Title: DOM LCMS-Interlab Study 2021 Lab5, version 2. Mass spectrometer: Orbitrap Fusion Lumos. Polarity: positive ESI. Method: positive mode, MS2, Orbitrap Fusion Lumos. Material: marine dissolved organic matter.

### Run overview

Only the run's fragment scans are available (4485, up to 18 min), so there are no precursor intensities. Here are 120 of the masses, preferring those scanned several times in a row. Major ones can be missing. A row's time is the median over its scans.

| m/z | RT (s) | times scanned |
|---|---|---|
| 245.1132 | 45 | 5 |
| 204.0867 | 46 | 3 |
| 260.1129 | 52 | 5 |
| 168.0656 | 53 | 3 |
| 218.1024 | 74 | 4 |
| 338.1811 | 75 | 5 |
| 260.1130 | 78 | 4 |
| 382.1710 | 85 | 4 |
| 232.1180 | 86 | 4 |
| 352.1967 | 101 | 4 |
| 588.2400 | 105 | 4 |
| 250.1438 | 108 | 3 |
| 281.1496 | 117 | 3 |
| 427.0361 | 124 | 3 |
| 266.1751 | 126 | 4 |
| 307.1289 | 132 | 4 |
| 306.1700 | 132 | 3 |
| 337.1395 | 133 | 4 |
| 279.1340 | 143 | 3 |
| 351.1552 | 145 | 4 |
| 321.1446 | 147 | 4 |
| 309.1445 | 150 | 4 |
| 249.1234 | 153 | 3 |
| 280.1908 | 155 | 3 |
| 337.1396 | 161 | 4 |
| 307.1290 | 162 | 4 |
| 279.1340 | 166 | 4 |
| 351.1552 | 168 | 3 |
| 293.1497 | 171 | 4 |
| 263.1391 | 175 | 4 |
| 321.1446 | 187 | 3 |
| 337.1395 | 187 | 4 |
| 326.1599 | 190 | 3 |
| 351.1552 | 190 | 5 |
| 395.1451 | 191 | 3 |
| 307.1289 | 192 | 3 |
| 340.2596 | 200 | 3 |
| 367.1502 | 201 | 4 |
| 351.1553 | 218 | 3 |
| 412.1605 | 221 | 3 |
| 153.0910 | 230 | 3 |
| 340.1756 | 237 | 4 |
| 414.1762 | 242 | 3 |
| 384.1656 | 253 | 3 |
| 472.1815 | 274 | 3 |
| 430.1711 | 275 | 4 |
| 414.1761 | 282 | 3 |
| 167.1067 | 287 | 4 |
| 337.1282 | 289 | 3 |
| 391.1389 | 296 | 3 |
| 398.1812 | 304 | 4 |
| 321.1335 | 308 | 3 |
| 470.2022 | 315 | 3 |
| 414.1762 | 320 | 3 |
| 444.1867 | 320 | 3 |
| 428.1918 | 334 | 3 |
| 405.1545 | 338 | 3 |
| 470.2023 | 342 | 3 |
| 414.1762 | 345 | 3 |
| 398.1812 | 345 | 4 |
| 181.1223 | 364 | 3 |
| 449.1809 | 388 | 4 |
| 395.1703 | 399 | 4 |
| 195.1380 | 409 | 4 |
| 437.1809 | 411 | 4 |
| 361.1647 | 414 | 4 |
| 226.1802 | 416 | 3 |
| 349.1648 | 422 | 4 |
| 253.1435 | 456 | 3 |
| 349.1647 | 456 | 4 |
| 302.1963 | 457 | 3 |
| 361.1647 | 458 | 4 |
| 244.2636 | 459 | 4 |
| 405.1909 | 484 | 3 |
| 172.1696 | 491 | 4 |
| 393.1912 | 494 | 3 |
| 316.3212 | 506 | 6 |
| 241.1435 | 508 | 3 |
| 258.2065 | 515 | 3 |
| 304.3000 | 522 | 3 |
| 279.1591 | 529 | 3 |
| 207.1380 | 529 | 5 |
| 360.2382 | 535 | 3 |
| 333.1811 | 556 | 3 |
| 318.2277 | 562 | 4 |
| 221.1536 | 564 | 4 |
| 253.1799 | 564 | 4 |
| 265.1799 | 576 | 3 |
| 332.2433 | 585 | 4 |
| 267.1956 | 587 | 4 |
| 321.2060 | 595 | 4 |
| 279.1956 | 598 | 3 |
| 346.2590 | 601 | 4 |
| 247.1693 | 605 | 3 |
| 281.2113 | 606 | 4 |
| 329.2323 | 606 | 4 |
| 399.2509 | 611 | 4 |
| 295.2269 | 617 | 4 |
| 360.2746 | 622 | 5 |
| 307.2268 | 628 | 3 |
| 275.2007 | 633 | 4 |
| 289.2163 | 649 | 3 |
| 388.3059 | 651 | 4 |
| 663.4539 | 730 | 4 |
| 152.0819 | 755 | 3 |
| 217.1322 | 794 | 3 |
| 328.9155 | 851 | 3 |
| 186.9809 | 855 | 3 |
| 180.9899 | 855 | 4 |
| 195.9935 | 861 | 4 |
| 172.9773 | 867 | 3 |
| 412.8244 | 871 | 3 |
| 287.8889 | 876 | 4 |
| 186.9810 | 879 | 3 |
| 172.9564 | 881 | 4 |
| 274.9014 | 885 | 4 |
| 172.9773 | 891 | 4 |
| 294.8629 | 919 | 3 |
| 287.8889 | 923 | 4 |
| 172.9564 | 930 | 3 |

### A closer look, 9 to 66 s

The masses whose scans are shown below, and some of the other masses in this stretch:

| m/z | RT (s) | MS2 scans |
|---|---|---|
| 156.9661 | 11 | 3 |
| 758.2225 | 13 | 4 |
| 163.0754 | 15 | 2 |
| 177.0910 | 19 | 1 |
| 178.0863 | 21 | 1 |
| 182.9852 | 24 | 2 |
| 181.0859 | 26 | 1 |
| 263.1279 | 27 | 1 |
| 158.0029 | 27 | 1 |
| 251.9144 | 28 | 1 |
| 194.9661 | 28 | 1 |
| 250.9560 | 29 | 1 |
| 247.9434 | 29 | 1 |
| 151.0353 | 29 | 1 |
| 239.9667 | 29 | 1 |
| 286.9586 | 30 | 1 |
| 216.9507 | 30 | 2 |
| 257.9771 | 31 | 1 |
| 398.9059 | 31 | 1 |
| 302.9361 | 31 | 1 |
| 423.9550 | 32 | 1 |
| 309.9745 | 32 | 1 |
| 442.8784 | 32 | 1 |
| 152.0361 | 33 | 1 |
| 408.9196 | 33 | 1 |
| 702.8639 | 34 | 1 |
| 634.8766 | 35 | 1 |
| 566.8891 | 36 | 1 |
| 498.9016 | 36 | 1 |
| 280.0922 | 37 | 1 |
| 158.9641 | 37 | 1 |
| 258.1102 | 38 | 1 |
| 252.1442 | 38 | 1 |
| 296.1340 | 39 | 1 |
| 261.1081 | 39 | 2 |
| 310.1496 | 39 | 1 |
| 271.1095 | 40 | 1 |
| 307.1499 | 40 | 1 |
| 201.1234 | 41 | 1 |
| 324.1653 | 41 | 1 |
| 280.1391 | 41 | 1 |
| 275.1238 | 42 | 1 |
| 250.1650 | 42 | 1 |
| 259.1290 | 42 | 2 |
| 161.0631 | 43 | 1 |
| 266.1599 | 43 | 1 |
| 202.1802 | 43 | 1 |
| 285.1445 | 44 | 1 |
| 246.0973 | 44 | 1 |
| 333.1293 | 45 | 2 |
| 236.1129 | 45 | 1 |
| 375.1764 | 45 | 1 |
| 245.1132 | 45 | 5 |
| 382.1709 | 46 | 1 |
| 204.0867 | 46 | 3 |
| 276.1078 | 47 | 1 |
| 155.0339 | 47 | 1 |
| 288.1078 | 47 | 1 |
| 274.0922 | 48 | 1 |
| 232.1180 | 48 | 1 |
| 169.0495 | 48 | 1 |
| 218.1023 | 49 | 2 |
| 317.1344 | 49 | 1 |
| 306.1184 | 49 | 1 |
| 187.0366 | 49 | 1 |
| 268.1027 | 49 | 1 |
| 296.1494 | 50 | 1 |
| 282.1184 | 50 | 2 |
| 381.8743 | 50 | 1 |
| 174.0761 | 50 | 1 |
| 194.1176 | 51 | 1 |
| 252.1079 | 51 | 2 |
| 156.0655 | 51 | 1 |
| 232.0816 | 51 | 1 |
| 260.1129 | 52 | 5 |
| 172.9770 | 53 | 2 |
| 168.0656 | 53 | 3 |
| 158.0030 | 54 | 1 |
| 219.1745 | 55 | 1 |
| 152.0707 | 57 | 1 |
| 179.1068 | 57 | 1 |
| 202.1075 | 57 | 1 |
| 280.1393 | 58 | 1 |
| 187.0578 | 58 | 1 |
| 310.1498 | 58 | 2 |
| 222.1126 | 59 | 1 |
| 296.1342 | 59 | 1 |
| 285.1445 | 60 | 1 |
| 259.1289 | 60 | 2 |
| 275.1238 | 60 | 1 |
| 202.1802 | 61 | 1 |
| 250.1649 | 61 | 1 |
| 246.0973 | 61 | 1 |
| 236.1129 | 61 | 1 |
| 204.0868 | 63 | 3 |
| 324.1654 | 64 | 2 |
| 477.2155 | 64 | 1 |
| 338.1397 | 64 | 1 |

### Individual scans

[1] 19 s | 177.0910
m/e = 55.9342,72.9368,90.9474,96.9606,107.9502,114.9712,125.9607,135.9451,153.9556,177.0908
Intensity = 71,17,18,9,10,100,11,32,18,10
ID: Composition C11H13O2+; not identified further. This ion alone may not settle the call. Some main peaks are unassigned, so the spectrum may be mixed.

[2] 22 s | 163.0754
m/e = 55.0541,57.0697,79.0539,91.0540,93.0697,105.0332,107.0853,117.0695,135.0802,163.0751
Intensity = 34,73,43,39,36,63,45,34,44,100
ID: Composition C10H11O2+; not identified further.
Assigned peaks: m/z 55.0541 C4H7+ | m/z 79.0539 C6H7+ loss of C4H4O2 | m/z 91.0540 C7H7+ loss of C3H4O2 | m/z 93.0697 C7H9+ loss of C3H2O2 | m/z 105.0332 C7H5O+ loss of C3H6O | m/z 107.0853 C8H11+ loss of C2O2 | m/z 117.0695 C9H9+ loss of CH2O2 | m/z 135.0802 C9H11O+ loss of CO | m/z 163.0751 C10H11O2+ precursor

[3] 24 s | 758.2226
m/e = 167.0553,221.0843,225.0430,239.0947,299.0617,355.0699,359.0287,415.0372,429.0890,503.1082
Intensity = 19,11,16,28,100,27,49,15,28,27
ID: Reads as siloxane background ion.

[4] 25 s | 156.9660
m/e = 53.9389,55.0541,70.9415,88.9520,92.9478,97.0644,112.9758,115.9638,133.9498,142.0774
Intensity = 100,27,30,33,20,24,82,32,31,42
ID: Mass differences fit CO2 to 112.9758.

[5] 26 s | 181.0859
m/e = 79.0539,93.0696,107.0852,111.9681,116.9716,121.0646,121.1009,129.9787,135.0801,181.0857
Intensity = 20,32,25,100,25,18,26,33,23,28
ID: Tentative composition C10H13O3+.

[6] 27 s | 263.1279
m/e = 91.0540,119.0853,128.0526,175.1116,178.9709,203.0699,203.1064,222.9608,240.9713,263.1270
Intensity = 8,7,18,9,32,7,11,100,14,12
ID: Composition C15H19O4+; not identified further. Some main peaks are unassigned, so the spectrum may be mixed.

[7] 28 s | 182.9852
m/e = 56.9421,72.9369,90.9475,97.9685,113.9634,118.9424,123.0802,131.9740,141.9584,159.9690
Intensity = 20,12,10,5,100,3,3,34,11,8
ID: Reads as inorganic or metal-containing ion.

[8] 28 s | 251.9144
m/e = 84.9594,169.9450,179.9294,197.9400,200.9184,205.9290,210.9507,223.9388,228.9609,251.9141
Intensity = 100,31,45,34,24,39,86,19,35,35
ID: Reads as inorganic or metal-containing ion.

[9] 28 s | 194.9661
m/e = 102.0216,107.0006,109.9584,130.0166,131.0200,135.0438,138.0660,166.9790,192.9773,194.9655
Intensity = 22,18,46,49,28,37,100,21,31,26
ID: Not annotated.

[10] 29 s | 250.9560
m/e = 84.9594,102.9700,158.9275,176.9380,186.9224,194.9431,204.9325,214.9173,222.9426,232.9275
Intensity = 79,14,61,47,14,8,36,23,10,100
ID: Reads as inorganic or metal-containing ion.

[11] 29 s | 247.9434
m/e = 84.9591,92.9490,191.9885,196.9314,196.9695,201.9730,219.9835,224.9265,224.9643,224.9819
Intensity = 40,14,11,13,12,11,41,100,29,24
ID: Reads as inorganic or metal-containing ion.

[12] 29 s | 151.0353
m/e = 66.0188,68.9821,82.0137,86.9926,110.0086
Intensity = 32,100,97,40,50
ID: Probably not a sample metabolite as such: magnesium adduct ion, MgC5H7N2O2+.

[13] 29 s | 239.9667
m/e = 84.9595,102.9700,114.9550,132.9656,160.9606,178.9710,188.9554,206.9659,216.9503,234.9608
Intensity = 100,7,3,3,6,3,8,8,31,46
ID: Reads as inorganic or metal-containing ion.

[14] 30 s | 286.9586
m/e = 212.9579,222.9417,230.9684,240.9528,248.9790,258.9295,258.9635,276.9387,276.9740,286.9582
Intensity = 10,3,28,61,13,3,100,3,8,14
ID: Reads as inorganic or metal-containing ion.

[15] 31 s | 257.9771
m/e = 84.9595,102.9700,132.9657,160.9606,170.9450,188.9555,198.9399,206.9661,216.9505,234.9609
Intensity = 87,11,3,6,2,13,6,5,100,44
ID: Reads as inorganic or metal-containing ion.

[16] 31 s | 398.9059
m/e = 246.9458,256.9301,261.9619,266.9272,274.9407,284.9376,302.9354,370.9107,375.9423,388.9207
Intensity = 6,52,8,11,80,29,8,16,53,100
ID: Reads as inorganic or metal-containing ion.

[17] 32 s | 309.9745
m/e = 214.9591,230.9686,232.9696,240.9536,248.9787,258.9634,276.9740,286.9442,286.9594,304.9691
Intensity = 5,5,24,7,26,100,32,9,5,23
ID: Reads as inorganic or metal-containing ion.

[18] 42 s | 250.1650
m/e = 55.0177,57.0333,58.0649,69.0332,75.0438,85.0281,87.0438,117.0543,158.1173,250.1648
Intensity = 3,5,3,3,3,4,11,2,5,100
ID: Likely formula C11H24NO5 ([M]+, ion C11H24NO5+).
Assigned peaks: m/z 55.0177 C3H3O+ | m/z 57.0333 C3H5O+ | m/z 58.0649 C3H8N+ | m/z 69.0332 C4H5O+ | m/z 75.0438 C3H7O2+ | m/z 85.0281 C4H5O2+ | m/z 87.0438 C4H7O2+ | m/z 117.0543 C5H9O3+ | m/z 158.1173 C8H16NO2+ loss of C3H8O3 | m/z 250.1648 C11H24NO5+ precursor

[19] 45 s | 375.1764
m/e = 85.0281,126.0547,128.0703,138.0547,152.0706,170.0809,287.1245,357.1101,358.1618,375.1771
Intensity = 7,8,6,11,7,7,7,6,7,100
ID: Tentative composition C16H27N2O8+. A better scan would help confirm this.
Assigned peaks: m/z 85.0281 C4H5O2+ | m/z 126.0547 C6H8NO2+ | m/z 128.0703 C6H10NO2+ | m/z 138.0547 C7H8NO2+ | m/z 152.0706 C8H10NO2+ | m/z 170.0809 C8H12NO3+ | m/z 375.1771 C16H27N2O8+ precursor

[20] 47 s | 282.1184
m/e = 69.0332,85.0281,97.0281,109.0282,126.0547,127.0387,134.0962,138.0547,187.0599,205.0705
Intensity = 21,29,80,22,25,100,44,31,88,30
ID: Composition C10H20NO8+; not identified further.
Assigned peaks: m/z 69.0332 C4H5O+ | m/z 85.0281 C4H5O2+ | m/z 97.0281 C5H5O2+ | m/z 109.0282 C6H5O2+ | m/z 127.0387 C6H7O3+ | m/z 187.0599 C8H11O5+ | m/z 205.0705 C8H13O6+ loss of C2H7NO2

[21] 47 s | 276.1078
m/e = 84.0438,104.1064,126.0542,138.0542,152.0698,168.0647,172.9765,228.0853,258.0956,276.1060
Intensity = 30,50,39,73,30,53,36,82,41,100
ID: Composition C11H18NO7+; not identified further.
Assigned peaks: m/z 84.0438 C4H6NO+ | m/z 104.1064 C5H14NO+ | m/z 126.0542 C6H8NO2+ | m/z 138.0542 C7H8NO2+ | m/z 152.0698 C8H10NO2+ | m/z 168.0647 C8H10NO3+ | m/z 228.0853 C10H14NO5+ loss of CH4O2 | m/z 276.1060 C11H18NO7+ precursor

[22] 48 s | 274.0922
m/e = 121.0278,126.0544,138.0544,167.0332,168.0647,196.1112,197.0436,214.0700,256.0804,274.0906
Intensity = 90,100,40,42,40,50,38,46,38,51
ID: Composition C11H16NO7+; not identified further.
Assigned peaks: m/z 121.0278 C7H5O2+ | m/z 126.0544 C6H8NO2+ | m/z 138.0544 C7H8NO2+ | m/z 167.0332 C8H7O4+ | m/z 168.0647 C8H10NO3+ | m/z 197.0436 C9H9O5+ loss of C2H7NO2 | m/z 214.0700 C9H12NO5+ loss of C2H4O2 | m/z 256.0804 C11H14NO6+ loss of H2O | m/z 274.0906 C11H16NO7+ precursor

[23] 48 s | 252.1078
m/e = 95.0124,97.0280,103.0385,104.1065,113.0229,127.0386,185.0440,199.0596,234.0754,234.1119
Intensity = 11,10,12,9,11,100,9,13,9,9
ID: Likely formula C9H14O7 ([M+NH4]+, ion C9H18NO7+).
Assigned peaks: m/z 95.0124 C5H3O2+ | m/z 97.0280 C5H5O2+ | m/z 103.0385 C4H7O3+ | m/z 113.0229 C5H5O3+ | m/z 127.0386 C6H7O3+ | m/z 185.0440 C8H9O5+ | m/z 199.0596 C9H11O5+ loss of 2 H2O + NH3

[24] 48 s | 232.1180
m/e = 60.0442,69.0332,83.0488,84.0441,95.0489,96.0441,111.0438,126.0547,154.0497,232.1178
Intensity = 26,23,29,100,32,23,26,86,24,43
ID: Composition C10H18NO5+; not identified further.
Assigned peaks: m/z 60.0442 C2H6NO+ | m/z 69.0332 C4H5O+ | m/z 83.0488 C5H7O+ | m/z 84.0441 C4H6NO+ | m/z 95.0489 C6H7O+ | m/z 96.0441 C5H6NO+ | m/z 111.0438 C6H7O2+ | m/z 126.0547 C6H8NO2+ | m/z 154.0497 C7H8NO3+ | m/z 232.1178 C10H18NO5+ precursor

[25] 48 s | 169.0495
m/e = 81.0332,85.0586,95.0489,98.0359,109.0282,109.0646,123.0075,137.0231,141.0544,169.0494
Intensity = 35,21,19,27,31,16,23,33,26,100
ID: Composition C8H9O4+; not identified further.
Assigned peaks: m/z 81.0332 C5H5O+ loss of C3H4O3 | m/z 95.0489 C6H7O+ loss of C2H2O3 | m/z 109.0282 C6H5O2+ loss of C2H4O2 | m/z 137.0231 C7H5O3+ loss of CH4O | m/z 141.0544 C7H9O3+ loss of CO | m/z 169.0494 C8H9O4+ precursor

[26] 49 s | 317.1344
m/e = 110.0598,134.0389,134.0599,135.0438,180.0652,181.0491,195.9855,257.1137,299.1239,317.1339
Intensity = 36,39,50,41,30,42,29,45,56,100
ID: Composition C13H21N2O7+; not identified further.
Assigned peaks: m/z 110.0598 C6H8NO+ | m/z 134.0599 C8H8NO+ | m/z 135.0438 C8H7O2+ | m/z 180.0652 C9H10NO3+ | m/z 181.0491 C9H9O4+ | m/z 257.1137 C11H17N2O5+ loss of C2H4O2 | m/z 299.1239 C13H19N2O6+ loss of H2O | m/z 317.1339 C13H21N2O7+ precursor

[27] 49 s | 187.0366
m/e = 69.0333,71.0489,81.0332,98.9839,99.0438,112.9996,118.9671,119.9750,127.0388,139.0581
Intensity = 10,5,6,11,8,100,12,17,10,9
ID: Likely formula C4H11O6P ([M+H]+, ion C4H12O6P+).
Chance of each structure for C4H11O6P [M+H]+: 2,3-dihydroxypropyl methyl hydrogen phosphate, COP(=O)(O)OCC(O)CO: 0.13 | 1,3-dihydroxypropan-2-yl methyl hydrogen phosphate, COP(=O)(O)OC(CO)CO: 0.06 | not listed: 0.81
Assigned peaks: m/z 69.0333 C4H5O+ | m/z 71.0489 C4H7O+ | m/z 98.9839 H4O4P+ loss of C4H8O2 | m/z 112.9996 CH6O4P+ loss of C3H6O2

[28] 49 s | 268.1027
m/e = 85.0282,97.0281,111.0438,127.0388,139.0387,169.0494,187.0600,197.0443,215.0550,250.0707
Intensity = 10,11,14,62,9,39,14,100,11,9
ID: Likely formula C9H14O8 ([M+NH4]+, ion C9H18NO8+).
Assigned peaks: m/z 85.0282 C4H5O2+ | m/z 97.0281 C5H5O2+ | m/z 111.0438 C6H7O2+ | m/z 127.0388 C6H7O3+ | m/z 139.0387 C7H7O3+ | m/z 169.0494 C8H9O4+ | m/z 187.0600 C8H11O5+ | m/z 197.0443 C9H9O5+ | m/z 215.0550 C9H11O6+ loss of 2 H2O + NH3

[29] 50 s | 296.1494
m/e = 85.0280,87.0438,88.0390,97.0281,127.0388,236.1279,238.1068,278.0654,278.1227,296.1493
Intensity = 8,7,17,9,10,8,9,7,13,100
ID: Composition C15H22NO5+; not identified further.
Assigned peaks: m/z 85.0280 C4H5O2+ | m/z 87.0438 C4H7O2+ | m/z 88.0390 C3H6NO2+ | m/z 97.0281 C5H5O2+ | m/z 127.0388 C6H7O3+ | m/z 236.1279 C13H18NO3+ loss of C2H4O2 | m/z 238.1068 C12H16NO4+ loss of C3H6O | m/z 296.1493 C15H22NO5+ precursor

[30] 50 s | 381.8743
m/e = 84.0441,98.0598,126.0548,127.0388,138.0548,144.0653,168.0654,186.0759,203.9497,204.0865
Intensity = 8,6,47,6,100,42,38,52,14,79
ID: Low-mass fragments fit 168.0654 C8H10NO3+, 144.0653 C6H10NO3+, 138.0548 C7H8NO2+, 127.0388 C6H7O3+, 126.0548 C6H8NO2+, 98.0598 C5H8NO+, 84.0441 C4H6NO+.

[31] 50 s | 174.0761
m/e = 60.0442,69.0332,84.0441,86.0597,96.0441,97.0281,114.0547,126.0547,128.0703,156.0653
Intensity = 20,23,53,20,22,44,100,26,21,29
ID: Composition C7H12NO4+; not identified further.
Assigned peaks: m/z 60.0442 C2H6NO+ | m/z 69.0332 C4H5O+ | m/z 84.0441 C4H6NO+ loss of C3H6O3 | m/z 86.0597 C4H8NO+ loss of C3H4O3 | m/z 96.0441 C5H6NO+ loss of C2H6O3 | m/z 97.0281 C5H5O2+ loss of C2H7NO2 | m/z 114.0547 C5H8NO2+ loss of C2H4O2 | m/z 126.0547 C6H8NO2+ loss of CH4O2 | m/z 128.0703 C6H10NO2+ loss of CH2O2 | m/z 156.0653 C7H10NO3+ loss of H2O

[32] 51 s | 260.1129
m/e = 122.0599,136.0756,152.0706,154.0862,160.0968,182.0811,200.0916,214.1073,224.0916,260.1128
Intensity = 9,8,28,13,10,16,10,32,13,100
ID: Composition C11H18NO6+; not identified further. Likely class: Carboxylic acids and derivatives.
Assigned peaks: m/z 122.0599 C7H8NO+ | m/z 136.0756 C8H10NO+ | m/z 152.0706 C8H10NO2+ | m/z 154.0862 C8H12NO2+ | m/z 160.0968 C7H14NO3+ | m/z 182.0811 C9H12NO3+ loss of C2H6O3 | m/z 200.0916 C9H14NO4+ loss of C2H4O2 | m/z 214.1073 C10H16NO4+ loss of CH2O2 | m/z 224.0916 C11H14NO4+ loss of 2 H2O | m/z 260.1128 C11H18NO6+ precursor

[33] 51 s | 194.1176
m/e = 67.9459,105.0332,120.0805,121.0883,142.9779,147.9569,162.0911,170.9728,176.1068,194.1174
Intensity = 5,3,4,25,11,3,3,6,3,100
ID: Composition C11H16NO2+; not identified further.
Assigned peaks: m/z 105.0332 C7H5O+ loss of C4H11NO | m/z 120.0805 C8H10N+ loss of C3H6O2 | m/z 121.0883 C8H11N+• | m/z 162.0911 C10H12NO+ loss of CH4O | m/z 176.1068 C11H14NO+ loss of H2O | m/z 194.1174 C11H16NO2+ precursor

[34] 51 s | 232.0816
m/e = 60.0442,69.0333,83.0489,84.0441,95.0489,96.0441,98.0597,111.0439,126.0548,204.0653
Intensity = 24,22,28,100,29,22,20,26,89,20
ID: Composition C9H14NO6+; not identified further.
Assigned peaks: m/z 60.0442 C2H6NO+ | m/z 69.0333 C4H5O+ | m/z 83.0489 C5H7O+ | m/z 84.0441 C4H6NO+ | m/z 95.0489 C6H7O+ | m/z 96.0441 C5H6NO+ | m/z 98.0597 C5H8NO+ | m/z 111.0439 C6H7O2+ | m/z 126.0548 C6H8NO2+

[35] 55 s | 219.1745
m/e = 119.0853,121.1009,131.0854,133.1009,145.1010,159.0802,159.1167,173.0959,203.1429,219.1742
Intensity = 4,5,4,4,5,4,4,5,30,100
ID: Composition C15H23O+; not identified further.
Assigned peaks: m/z 119.0853 C9H11+ | m/z 121.1009 C9H13+ loss of C6H10O | m/z 131.0854 C10H11+ loss of C5H12O | m/z 133.1009 C10H13+ loss of C5H10O | m/z 145.1010 C11H13+ loss of C4H10O | m/z 159.1167 C12H15+ loss of C3H8O | m/z 203.1429 C14H19O+ loss of CH4 | m/z 219.1742 C15H23O+ precursor

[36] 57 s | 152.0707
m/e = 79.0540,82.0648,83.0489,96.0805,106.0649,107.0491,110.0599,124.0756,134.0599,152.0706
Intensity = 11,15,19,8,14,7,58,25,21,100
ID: Composition C8H10NO2+; not identified further.
Assigned peaks: m/z 79.0540 C6H7+ loss of C2H3NO2 | m/z 82.0648 C5H8N+ loss of C3H2O2 | m/z 83.0489 C5H7O+ loss of C3H3NO | m/z 96.0805 C6H10N+ loss of C2O2 | m/z 106.0649 C7H8N+ loss of CH2O2 | m/z 107.0491 C7H7O+ loss of CH3NO | m/z 110.0599 C6H8NO+ loss of C2H2O | m/z 124.0756 C7H10NO+ loss of CO | m/z 134.0599 C8H8NO+ loss of H2O | m/z 152.0706 C8H10NO2+ precursor

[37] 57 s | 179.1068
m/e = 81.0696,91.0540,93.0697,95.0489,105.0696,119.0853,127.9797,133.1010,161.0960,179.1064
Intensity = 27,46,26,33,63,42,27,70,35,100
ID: Composition C11H15O2+; not identified further.
Assigned peaks: m/z 81.0696 C6H9+ loss of C5H6O2 | m/z 91.0540 C7H7+ loss of C4H8O2 | m/z 93.0697 C7H9+ loss of C4H6O2 | m/z 95.0489 C6H7O+ loss of C5H8O | m/z 105.0696 C8H9+ loss of C3H6O2 | m/z 119.0853 C9H11+ loss of C2H4O2 | m/z 133.1010 C10H13+ loss of CH2O2 | m/z 161.0960 C11H13O+ loss of H2O | m/z 179.1064 C11H15O2+ precursor

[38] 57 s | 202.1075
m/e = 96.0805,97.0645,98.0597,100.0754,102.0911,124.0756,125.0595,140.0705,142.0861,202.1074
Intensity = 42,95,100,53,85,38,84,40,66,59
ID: Composition C9H16NO4+; not identified further.
Assigned peaks: m/z 96.0805 C6H10N+ | m/z 97.0645 C6H9O+ | m/z 98.0597 C5H8NO+ | m/z 100.0754 C5H10NO+ | m/z 102.0911 C5H12NO+ | m/z 124.0756 C7H10NO+ loss of C2H6O3 | m/z 125.0595 C7H9O2+ loss of C2H7NO2 | m/z 140.0705 C7H10NO2+ loss of C2H6O2 | m/z 142.0861 C7H12NO2+ loss of C2H4O2 | m/z 202.1074 C9H16NO4+ precursor

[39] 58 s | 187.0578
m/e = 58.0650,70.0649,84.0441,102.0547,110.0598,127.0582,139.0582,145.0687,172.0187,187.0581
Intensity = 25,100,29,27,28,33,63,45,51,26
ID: Low-mass fragments fit 110.0598 C6H8NO+, 84.0441 C4H6NO+.

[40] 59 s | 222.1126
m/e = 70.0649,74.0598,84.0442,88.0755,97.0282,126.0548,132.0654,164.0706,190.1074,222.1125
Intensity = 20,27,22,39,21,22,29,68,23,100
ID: Composition C12H16NO3+; not identified further.
Chance of each structure for C12H17NO4 [M+H-H2O]+: CC(CO)NC(Cc1ccc(O)cc1)C(=O)O: 0.29 | not listed: 0.71
Assigned peaks: m/z 70.0649 C4H8N+ | m/z 74.0598 C3H8NO+ | m/z 84.0442 C4H6NO+ | m/z 88.0755 C4H10NO+ | m/z 97.0282 C5H5O2+ | m/z 126.0548 C6H8NO2+ loss of C6H8O | m/z 132.0654 C5H10NO3+ loss of C7H6 | m/z 164.0706 C9H10NO2+ loss of C3H6O | m/z 222.1125 C12H16NO3+ precursor

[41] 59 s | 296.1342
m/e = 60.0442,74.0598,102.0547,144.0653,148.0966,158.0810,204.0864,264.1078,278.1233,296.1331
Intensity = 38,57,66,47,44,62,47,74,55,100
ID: Likely formula C11H21NO8 ([M+H]+, ion C11H22NO8+).
Assigned peaks: m/z 60.0442 C2H6NO+ | m/z 74.0598 C3H8NO+ | m/z 102.0547 C4H8NO2+ | m/z 144.0653 C6H10NO3+ | m/z 148.0966 C6H14NO3+ | m/z 158.0810 C7H12NO3+ | m/z 204.0864 C8H14NO5+ loss of C3H8O3 | m/z 264.1078 C10H18NO7+ loss of CH4O | m/z 278.1233 C11H20NO7+ loss of H2O | m/z 296.1331 C11H22NO8+ precursor

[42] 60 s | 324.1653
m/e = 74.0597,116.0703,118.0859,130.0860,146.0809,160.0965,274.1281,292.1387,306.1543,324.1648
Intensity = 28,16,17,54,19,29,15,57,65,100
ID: Composition C13H26NO8+; not identified further.
Assigned peaks: m/z 74.0597 C3H8NO+ | m/z 116.0703 C5H10NO2+ | m/z 118.0859 C5H12NO2+ | m/z 130.0860 C6H12NO2+ | m/z 146.0809 C6H12NO3+ | m/z 160.0965 C7H14NO3+ | m/z 274.1281 C12H20NO6+ | m/z 292.1387 C12H22NO7+ loss of CH4O | m/z 306.1543 C13H24NO7+ loss of H2O | m/z 324.1648 C13H26NO8+ precursor

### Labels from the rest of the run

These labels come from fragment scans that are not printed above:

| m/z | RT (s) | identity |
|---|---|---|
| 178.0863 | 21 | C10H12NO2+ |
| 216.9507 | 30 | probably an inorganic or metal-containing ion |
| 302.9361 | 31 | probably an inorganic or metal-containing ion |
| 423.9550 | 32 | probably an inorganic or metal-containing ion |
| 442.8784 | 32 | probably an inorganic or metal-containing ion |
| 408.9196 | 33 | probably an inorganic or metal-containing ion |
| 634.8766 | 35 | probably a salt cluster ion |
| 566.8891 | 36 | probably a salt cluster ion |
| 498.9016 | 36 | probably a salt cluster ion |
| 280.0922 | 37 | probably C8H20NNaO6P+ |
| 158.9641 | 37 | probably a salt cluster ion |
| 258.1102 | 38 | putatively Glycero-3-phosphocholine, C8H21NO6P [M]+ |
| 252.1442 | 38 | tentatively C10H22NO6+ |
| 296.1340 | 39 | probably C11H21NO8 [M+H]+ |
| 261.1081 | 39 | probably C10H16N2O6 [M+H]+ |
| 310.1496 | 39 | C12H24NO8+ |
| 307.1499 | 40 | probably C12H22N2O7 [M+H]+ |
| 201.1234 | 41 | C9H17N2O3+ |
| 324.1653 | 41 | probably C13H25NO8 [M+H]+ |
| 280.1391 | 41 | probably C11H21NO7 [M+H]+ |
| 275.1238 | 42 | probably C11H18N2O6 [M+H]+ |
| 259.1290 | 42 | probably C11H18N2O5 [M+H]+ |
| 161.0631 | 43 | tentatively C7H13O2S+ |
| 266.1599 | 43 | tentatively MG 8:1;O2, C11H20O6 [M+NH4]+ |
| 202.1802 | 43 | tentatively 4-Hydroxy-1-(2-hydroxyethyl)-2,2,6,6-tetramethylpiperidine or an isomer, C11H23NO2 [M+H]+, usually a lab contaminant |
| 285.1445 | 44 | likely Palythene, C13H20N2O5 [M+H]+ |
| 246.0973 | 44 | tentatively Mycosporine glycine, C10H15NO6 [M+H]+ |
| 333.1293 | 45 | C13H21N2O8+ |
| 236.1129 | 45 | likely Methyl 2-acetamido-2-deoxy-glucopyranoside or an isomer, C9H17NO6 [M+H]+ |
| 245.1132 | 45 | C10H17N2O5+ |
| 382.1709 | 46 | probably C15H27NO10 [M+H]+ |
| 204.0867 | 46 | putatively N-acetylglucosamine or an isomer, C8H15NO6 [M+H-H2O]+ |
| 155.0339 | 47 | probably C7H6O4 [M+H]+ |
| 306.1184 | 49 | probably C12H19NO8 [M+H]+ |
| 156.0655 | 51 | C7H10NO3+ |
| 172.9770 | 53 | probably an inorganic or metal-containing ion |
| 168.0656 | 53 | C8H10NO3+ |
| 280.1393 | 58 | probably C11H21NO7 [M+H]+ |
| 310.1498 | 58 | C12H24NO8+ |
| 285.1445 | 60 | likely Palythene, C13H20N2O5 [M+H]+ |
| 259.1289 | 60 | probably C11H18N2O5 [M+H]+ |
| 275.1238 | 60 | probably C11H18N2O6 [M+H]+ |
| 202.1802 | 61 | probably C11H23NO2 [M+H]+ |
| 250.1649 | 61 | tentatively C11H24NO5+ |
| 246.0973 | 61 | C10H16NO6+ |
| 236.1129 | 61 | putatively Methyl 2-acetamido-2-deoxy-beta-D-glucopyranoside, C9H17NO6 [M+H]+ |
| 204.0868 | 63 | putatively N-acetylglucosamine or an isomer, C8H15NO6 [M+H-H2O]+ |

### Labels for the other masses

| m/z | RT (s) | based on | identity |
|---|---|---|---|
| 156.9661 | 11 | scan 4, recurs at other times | unassigned (perhaps background, or a peak's tail) |
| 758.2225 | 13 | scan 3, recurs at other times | probably a siloxane background ion (perhaps background, or a peak's tail) |
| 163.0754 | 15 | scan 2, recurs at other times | C10H11O2+ (perhaps background, or a peak's tail) |
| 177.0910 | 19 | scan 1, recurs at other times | probably C11H13O2+ (the spectrum may be mixed) (perhaps background, or a peak's tail) |
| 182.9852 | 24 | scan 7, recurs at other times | probably an inorganic or metal-containing ion (perhaps background, or a peak's tail) |
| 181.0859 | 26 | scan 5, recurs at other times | tentatively C10H13O3+ (perhaps background, or a peak's tail) |
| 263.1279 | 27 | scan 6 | probably C15H19O4+ (the spectrum may be mixed) |
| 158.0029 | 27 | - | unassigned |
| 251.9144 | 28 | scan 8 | probably an inorganic or metal-containing ion |
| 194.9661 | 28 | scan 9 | unassigned |
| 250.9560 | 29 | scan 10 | probably an inorganic or metal-containing ion |
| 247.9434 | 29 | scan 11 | probably an inorganic or metal-containing ion |
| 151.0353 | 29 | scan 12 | probably a magnesium adduct ion |
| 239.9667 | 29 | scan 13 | probably an inorganic or metal-containing ion |
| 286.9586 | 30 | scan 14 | probably an inorganic or metal-containing ion |
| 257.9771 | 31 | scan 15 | probably an inorganic or metal-containing ion |
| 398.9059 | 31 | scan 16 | probably an inorganic or metal-containing ion |
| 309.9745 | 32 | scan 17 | probably an inorganic or metal-containing ion |
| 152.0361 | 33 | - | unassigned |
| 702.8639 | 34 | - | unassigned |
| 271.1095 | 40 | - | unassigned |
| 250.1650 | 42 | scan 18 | probably C11H24NO5 [M]+ |
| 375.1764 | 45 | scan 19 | tentatively C16H27N2O8+ |
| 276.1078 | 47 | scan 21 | C11H18NO7+ |
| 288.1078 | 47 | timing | probably [M+H-H2O]+ of the molecule that gives 306.1184 (C12H19NO8) |
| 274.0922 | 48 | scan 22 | C11H16NO7+ |
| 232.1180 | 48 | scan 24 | C10H18NO5+ |
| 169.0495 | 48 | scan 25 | C8H9O4+ |
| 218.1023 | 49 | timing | probably [M+H-H2O]+ of the molecule that gives 236.1129 (likely Methyl 2-acetamido-2-deoxy-glucopyranoside or an isomer) |
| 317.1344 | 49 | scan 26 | C13H21N2O7+ |
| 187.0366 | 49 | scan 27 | probably C4H11O6P [M+H]+ |
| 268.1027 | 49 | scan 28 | probably C9H14O8 [M+NH4]+ |
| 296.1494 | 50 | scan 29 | C15H22NO5+ |
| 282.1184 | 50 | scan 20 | C10H20NO8+ |
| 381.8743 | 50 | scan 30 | unassigned |
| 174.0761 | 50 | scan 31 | C7H12NO4+ |
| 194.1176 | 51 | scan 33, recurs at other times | C11H16NO2+ (perhaps background, or a peak's tail) |
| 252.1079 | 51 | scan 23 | probably C9H14O7 [M+NH4]+ |
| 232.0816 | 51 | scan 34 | C9H14NO6+ |
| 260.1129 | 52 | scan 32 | C11H18NO6+ |
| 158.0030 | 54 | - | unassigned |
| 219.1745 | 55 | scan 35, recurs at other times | C15H23O+ (perhaps background, or a peak's tail) |
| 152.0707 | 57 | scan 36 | C8H10NO2+ |
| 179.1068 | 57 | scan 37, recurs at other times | C11H15O2+ (perhaps background, or a peak's tail) |
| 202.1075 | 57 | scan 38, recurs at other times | C9H16NO4+ (perhaps background, or a peak's tail) |
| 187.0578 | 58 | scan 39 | unassigned |
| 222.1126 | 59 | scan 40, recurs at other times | C12H16NO3+ (perhaps background, or a peak's tail) |
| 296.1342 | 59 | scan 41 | probably C11H21NO8 [M+H]+ |
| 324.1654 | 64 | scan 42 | C13H26NO8+ |
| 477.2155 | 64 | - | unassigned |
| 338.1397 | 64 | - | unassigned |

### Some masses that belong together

- At 45 s, 2 masses probably come from one molecule, likely Methyl 2-acetamido-2-deoxy-glucopyranoside or an isomer (C9H17NO6): 236.1129 [M+H]+ and 218.1023 [M+H-H2O]+.
- At 49 s, 2 masses probably come from one molecule, C12H19NO8: 306.1184 [M+H]+ and 288.1078 [M+H-H2O]+.